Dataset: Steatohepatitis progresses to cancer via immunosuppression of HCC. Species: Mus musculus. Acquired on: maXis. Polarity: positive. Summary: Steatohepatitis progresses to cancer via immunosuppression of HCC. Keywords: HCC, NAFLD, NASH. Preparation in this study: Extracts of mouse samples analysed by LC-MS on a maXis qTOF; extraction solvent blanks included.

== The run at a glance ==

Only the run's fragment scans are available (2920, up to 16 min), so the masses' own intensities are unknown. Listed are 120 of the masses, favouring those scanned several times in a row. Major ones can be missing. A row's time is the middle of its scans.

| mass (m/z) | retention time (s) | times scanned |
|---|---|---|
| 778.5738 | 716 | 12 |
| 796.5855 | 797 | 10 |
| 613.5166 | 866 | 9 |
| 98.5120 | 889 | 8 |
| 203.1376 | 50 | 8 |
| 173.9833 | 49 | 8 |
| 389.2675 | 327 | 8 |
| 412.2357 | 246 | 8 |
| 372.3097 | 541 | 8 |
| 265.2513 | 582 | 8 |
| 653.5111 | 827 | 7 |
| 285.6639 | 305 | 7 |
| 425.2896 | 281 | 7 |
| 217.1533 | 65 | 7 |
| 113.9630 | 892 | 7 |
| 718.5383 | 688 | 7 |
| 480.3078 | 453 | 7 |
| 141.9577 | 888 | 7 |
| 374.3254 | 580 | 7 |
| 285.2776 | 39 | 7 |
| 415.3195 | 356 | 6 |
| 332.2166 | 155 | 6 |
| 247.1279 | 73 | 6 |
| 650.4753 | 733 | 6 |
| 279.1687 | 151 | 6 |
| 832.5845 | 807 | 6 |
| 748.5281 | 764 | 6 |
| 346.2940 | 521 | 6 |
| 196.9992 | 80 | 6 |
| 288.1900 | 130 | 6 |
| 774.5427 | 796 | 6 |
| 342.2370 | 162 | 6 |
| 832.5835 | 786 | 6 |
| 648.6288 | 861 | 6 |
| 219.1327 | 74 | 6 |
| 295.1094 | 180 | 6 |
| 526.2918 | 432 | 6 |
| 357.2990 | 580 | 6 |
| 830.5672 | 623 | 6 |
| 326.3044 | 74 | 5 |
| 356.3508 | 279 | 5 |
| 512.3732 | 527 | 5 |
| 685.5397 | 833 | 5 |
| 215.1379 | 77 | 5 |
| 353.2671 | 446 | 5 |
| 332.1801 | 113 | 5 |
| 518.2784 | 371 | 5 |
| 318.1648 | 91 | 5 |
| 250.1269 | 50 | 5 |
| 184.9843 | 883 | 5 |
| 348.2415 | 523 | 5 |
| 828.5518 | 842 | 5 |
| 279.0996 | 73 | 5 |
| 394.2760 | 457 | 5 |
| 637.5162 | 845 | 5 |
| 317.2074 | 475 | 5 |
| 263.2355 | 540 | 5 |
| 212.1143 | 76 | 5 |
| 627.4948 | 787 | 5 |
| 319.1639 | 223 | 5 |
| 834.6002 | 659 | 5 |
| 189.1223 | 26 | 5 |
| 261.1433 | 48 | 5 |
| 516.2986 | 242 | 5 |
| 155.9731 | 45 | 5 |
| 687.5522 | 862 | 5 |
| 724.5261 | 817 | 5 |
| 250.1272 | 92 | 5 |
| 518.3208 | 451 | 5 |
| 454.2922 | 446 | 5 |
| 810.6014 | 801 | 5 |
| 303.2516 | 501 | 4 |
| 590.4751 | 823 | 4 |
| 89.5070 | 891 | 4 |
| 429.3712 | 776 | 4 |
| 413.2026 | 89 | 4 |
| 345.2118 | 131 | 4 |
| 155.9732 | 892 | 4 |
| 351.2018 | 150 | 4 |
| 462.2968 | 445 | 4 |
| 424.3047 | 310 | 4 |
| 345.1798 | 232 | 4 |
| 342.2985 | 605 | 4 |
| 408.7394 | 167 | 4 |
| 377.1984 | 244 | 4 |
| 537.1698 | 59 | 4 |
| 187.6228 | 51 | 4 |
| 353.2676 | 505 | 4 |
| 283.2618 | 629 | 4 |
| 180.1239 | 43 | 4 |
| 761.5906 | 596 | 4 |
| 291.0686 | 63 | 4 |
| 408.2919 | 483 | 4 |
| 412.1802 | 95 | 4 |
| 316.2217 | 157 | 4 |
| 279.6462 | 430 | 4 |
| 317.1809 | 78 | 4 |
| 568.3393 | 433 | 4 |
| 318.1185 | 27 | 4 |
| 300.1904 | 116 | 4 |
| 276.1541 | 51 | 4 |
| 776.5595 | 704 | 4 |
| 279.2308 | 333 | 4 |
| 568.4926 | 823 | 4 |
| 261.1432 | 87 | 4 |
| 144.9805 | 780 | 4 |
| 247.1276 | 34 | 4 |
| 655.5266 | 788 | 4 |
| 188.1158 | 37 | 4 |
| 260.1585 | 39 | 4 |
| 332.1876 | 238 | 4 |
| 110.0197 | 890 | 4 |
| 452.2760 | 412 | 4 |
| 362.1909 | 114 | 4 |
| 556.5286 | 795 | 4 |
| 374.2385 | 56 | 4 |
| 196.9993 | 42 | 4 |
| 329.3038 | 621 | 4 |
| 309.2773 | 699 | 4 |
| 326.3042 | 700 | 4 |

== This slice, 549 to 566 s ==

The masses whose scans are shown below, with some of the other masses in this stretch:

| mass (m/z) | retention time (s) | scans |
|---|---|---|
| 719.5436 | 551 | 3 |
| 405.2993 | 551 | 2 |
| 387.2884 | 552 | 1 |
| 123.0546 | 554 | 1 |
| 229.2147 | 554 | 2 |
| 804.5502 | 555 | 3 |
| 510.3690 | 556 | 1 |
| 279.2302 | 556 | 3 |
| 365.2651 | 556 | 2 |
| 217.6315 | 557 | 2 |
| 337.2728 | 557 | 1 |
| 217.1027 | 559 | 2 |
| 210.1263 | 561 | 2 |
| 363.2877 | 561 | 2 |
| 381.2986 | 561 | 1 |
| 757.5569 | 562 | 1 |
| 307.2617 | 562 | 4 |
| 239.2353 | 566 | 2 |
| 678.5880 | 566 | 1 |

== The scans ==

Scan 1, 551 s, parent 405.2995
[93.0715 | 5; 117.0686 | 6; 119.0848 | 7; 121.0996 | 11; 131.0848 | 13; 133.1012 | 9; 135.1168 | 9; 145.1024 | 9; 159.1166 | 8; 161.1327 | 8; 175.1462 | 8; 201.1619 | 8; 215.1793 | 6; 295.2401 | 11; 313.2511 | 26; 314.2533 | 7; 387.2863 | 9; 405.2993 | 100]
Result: Likely the lipid MG 22:5 (C25H40O4, [M+H]+).
Annotated peaks: 117.0686 = C9H9+; 119.0848 = C9H11+; 121.0996 = C9H13+; 131.0848 = C10H11+; 133.1012 = C10H13+; 135.1168 = C10H15+; 159.1166 = C12H15+; 161.1327 = C12H17+; 175.1462 = C13H19+; 201.1619 = C15H21+; 215.1793 = C16H23+ (C9H18O4 lost); 295.2401 = C22H31+; 313.2511 = C22H33O+ (C3H8O3 lost); 387.2863 = C25H39O3+ (H2O lost); 405.2993 = C25H41O4+ (precursor)

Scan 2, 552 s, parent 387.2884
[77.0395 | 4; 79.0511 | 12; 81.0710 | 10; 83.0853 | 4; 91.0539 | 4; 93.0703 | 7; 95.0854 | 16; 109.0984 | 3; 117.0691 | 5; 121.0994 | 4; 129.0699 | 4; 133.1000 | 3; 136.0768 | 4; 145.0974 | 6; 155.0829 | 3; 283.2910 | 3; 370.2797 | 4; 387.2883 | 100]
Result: Composition C25H39O3+; not identified further.

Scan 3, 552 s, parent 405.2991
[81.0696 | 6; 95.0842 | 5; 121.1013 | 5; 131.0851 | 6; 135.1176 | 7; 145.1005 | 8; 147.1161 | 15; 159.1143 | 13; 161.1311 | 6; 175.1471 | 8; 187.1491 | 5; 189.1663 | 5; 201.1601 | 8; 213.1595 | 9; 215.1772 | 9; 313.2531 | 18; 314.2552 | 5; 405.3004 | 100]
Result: Tentative composition C25H41O4+.
Annotated peaks: 81.0696 = C6H9+; 95.0842 = C7H11+; 121.1013 = C9H13+; 131.0851 = C10H11+; 135.1176 = C10H15+; 145.1005 = C11H13+; 147.1161 = C11H15+; 161.1311 = C12H17+; 175.1471 = C13H19+; 215.1772 = C16H23+ (C9H18O4 lost); 313.2531 = C22H33O+ (C3H8O3 lost); 405.3004 = C25H41O4+ (precursor)

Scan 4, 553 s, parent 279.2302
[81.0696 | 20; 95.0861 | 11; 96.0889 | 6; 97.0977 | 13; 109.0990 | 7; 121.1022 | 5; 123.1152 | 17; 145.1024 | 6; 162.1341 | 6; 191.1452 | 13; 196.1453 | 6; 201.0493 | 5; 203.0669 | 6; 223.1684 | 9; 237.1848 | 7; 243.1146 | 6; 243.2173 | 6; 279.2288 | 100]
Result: Tentative composition C18H31O2+.

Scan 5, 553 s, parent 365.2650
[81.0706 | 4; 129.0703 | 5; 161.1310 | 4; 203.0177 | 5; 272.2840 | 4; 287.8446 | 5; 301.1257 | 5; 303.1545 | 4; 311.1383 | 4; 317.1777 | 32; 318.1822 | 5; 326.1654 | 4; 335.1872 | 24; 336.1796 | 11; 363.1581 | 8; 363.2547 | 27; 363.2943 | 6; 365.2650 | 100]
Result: Composition C20H38NaO4+; not identified further. Another ion of the same compound would help confirm this.

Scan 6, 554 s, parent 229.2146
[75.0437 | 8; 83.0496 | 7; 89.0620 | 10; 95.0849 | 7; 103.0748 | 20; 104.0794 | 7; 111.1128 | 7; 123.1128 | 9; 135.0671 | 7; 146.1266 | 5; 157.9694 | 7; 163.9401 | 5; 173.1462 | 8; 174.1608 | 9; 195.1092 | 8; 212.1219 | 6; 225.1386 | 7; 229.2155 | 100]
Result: Composition C14H29O2+; not identified further. A better scan would help confirm this.

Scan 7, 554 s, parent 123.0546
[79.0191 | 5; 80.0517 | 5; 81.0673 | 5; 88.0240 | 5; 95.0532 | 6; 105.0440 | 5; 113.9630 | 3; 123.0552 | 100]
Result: Tentative composition C6H7N2O+. A better scan would help confirm this.

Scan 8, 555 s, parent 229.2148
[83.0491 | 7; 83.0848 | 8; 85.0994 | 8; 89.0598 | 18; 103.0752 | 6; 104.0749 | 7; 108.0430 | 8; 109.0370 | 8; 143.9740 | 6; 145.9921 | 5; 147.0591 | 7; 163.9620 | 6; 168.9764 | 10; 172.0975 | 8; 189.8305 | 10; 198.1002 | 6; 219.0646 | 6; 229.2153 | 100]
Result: Tentative composition C14H29O2+.

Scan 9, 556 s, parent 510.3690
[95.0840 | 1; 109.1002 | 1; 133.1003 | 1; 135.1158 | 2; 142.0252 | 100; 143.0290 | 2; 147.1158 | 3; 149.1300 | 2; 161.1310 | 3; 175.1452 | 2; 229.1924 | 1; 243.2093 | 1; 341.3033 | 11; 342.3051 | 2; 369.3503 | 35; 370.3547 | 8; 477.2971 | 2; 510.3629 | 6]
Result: Likely CC(C)CCCC(C)C1CCC2C3CC=C4CC(OP(=O)(O)OCCN)CCC4(C)C3CCC12C or a close isomer (C29H52NO4P, [M+H]+). Likely class: Steroids and steroid derivatives.
Structure candidates for C29H52NO4P [M+H]+, most likely first: CC(C)CCCC(C)C1CCC2C3CC=C4CC(OP(=O)(O)OCCN)CCC4(C)C3CCC12C: 36%; not listed: 64%
Annotated peaks: 142.0252 = C2H9NO4P+; 369.3503 = C27H45+ (C2H8NO4P lost); 510.3629 = C29H53NO4P+ (precursor)

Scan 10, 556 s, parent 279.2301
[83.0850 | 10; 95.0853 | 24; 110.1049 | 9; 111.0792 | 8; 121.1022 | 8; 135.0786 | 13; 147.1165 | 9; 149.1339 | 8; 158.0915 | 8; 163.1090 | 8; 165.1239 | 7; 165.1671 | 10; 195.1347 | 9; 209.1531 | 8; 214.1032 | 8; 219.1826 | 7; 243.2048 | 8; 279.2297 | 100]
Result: Tentative composition C18H31O2+.

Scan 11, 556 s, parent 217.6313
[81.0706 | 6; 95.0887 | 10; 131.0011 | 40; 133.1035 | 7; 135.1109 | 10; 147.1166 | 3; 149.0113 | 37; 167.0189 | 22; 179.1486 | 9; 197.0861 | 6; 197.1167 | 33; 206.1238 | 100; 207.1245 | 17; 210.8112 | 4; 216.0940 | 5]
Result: Unassigned.

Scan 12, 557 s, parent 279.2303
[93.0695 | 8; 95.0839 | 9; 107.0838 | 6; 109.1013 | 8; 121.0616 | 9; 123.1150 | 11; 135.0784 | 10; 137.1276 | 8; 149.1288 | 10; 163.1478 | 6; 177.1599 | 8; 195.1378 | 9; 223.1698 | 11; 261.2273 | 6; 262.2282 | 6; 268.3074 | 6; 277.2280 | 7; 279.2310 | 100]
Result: Tentative composition C18H31O2+.

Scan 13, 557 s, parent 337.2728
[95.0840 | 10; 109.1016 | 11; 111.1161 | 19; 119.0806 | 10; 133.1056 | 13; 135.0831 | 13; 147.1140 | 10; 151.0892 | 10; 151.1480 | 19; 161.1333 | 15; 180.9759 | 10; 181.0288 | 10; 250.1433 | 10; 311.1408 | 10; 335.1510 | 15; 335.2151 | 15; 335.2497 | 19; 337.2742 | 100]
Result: Tentative composition C21H37O3+.

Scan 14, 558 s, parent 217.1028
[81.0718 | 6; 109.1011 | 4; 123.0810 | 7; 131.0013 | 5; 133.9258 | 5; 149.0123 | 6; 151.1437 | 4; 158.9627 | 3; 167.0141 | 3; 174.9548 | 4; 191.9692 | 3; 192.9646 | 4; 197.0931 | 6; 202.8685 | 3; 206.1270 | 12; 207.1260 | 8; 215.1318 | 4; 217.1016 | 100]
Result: Fragments with one fitting formula: 123.0810 C8H11O+.

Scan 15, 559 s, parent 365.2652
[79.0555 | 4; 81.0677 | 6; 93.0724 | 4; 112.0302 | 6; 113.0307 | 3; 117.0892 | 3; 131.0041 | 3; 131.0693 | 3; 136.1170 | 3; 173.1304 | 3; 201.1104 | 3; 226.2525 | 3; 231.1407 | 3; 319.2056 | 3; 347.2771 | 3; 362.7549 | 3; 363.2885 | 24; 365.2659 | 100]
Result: Tentative composition C20H38NaO4+. Another ion of the same compound would help confirm this.

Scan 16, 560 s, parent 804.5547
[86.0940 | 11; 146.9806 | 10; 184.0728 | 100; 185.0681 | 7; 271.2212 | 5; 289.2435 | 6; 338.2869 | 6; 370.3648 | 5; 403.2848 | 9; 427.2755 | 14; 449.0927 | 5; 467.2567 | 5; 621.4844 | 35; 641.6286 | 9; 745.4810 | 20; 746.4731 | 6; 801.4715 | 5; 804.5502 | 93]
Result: C46H79NO8P+; most likely C46H78NO8P as [M+H]+. No structure assigned. Likely class: Glycerophospholipids.
Annotated peaks: 184.0728 = C5H15NO4P+; 370.3648 = C23H48NO2+; 467.2567 = C25H40O6P+; 745.4810 = C43H70O8P+ (C3H9N lost); 746.4731 = C42H69NO8P+ (C4H10 lost)

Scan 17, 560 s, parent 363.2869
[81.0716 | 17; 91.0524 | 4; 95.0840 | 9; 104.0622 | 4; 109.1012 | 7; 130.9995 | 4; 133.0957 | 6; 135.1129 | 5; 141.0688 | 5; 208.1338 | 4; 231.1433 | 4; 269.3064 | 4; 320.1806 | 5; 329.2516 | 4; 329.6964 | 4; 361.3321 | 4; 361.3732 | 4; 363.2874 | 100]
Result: Tentative composition C23H39O3+. A better scan would help confirm this.

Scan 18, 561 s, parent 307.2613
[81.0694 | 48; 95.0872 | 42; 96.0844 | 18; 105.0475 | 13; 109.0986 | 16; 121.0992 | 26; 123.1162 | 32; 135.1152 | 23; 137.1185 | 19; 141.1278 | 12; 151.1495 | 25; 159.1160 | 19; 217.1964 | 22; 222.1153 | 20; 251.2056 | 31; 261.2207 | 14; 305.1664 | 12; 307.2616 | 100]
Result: Tentative composition C20H35O2+. Possibly formed in the source.

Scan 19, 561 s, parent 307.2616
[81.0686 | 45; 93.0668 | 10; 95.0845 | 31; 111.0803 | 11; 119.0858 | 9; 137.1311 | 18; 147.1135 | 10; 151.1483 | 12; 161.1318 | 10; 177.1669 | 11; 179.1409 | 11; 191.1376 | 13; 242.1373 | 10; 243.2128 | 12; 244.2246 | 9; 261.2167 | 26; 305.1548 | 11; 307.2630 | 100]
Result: Composition C20H35O2+; not identified further. Possibly formed in the source.

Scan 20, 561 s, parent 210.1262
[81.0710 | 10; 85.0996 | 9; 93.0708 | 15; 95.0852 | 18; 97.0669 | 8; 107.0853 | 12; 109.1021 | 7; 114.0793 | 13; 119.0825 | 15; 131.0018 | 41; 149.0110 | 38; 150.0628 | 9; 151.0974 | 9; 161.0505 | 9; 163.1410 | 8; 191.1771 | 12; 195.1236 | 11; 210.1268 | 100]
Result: Fragments with one fitting formula: 109.1021 C8H13+, 107.0853 C8H11+, 95.0852 C7H11+, 93.0708 C7H9+, 85.0996 C6H13+, 81.0710 C6H9+.

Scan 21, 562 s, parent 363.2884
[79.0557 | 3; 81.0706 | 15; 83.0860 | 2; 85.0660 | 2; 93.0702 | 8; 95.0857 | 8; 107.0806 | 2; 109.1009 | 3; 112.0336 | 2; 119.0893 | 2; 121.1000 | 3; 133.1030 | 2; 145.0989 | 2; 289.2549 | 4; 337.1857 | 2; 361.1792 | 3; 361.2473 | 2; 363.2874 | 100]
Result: Tentative composition C23H39O3+.
Structure candidates for C23H38O3 [M+H]+, most likely first: CC=CCC1(C)CC(O)C2(C)C(C)CCC3(CCC(OC)C32)C(C)C1=O: 14%; CCC(=O)C=CC1(C)CCC2C(C)(CC(O)C3C(C)(C)CCCC32C)O1: 8%; COC1CCC23CCC(C)C(C)(C(O)CC(C)(CC4CC4)C(=O)C2C)C13: 8%; CC1(C2CCC3C4CCC5CC(O)CCC5(C)C4CCC32C)OCCO1: 6%; not listed: 64%
Annotated peaks: 81.0706 = C6H9+; 83.0860 = C6H11+; 93.0702 = C7H9+; 95.0857 = C7H11+; 109.1009 = C8H13+; 121.1000 = C9H13+; 145.0989 = C11H13+; 363.2874 = C23H39O3+ (precursor)

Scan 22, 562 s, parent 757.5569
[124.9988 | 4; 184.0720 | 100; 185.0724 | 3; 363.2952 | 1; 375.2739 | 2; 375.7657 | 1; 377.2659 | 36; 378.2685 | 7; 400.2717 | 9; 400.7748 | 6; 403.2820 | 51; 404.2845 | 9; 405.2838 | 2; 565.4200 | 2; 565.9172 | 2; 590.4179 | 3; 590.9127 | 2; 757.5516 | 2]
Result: Tentatively the lipid PC 34:3 (C42H78NO8P, [M+H]+). The selected precursor is its M+1 isotope peak.

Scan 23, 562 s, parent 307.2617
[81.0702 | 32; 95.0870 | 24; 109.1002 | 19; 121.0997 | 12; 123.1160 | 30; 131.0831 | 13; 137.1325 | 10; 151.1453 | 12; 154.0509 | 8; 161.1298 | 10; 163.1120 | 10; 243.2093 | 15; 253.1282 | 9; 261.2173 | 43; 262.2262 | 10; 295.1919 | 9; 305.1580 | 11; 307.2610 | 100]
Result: Composition C20H35O2+; not identified further. Possibly formed in the source.

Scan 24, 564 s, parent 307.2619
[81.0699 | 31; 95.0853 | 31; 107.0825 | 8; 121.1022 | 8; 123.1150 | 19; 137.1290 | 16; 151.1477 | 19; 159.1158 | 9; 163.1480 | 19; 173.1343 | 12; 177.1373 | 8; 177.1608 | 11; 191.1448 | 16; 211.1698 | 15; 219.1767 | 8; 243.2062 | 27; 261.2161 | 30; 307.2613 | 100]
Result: Tentatively the lipid FA 18:3 ethyl ester (C20H34O2, [M+H]+).

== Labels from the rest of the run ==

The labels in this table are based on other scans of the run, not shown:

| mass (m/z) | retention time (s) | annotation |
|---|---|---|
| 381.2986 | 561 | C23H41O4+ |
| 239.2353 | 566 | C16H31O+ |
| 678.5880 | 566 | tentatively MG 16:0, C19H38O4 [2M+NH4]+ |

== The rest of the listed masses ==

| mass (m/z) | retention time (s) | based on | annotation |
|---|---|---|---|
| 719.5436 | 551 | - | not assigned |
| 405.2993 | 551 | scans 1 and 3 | likely MG 22:5, C25H40O4 [M+H]+ |
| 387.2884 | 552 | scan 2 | probably C25H39O3+ |
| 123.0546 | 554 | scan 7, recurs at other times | tentatively C6H7N2O+ (perhaps background, or a peak's tail) |
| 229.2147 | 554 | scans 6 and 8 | probably C14H29O2+ |
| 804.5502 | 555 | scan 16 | probably C46H78NO8P [M+H]+ |
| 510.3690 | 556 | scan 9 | likely CC(C)CCCC(C)C1CCC2C3CC=C4CC(OP(=O)(O)OCCN)CCC4(C)C3CCC12C or an isomer, C29H52NO4P [M+H]+ |
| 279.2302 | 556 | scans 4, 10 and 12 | tentatively C18H31O2+ |
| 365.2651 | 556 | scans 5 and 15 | probably C20H38NaO4+ |
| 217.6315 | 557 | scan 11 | not assigned |
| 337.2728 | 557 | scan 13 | tentatively C21H37O3+ |
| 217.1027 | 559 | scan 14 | not assigned |
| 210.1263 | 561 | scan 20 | not assigned |
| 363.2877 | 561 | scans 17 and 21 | tentatively C23H39O3+ |
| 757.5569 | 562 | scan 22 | perhaps an isotope peak of C42H79NO8P+ |
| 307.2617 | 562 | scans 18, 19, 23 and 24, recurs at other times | tentatively FA 18:3 ethyl ester, C20H34O2 [M+H]+ (perhaps background, or a peak's tail) |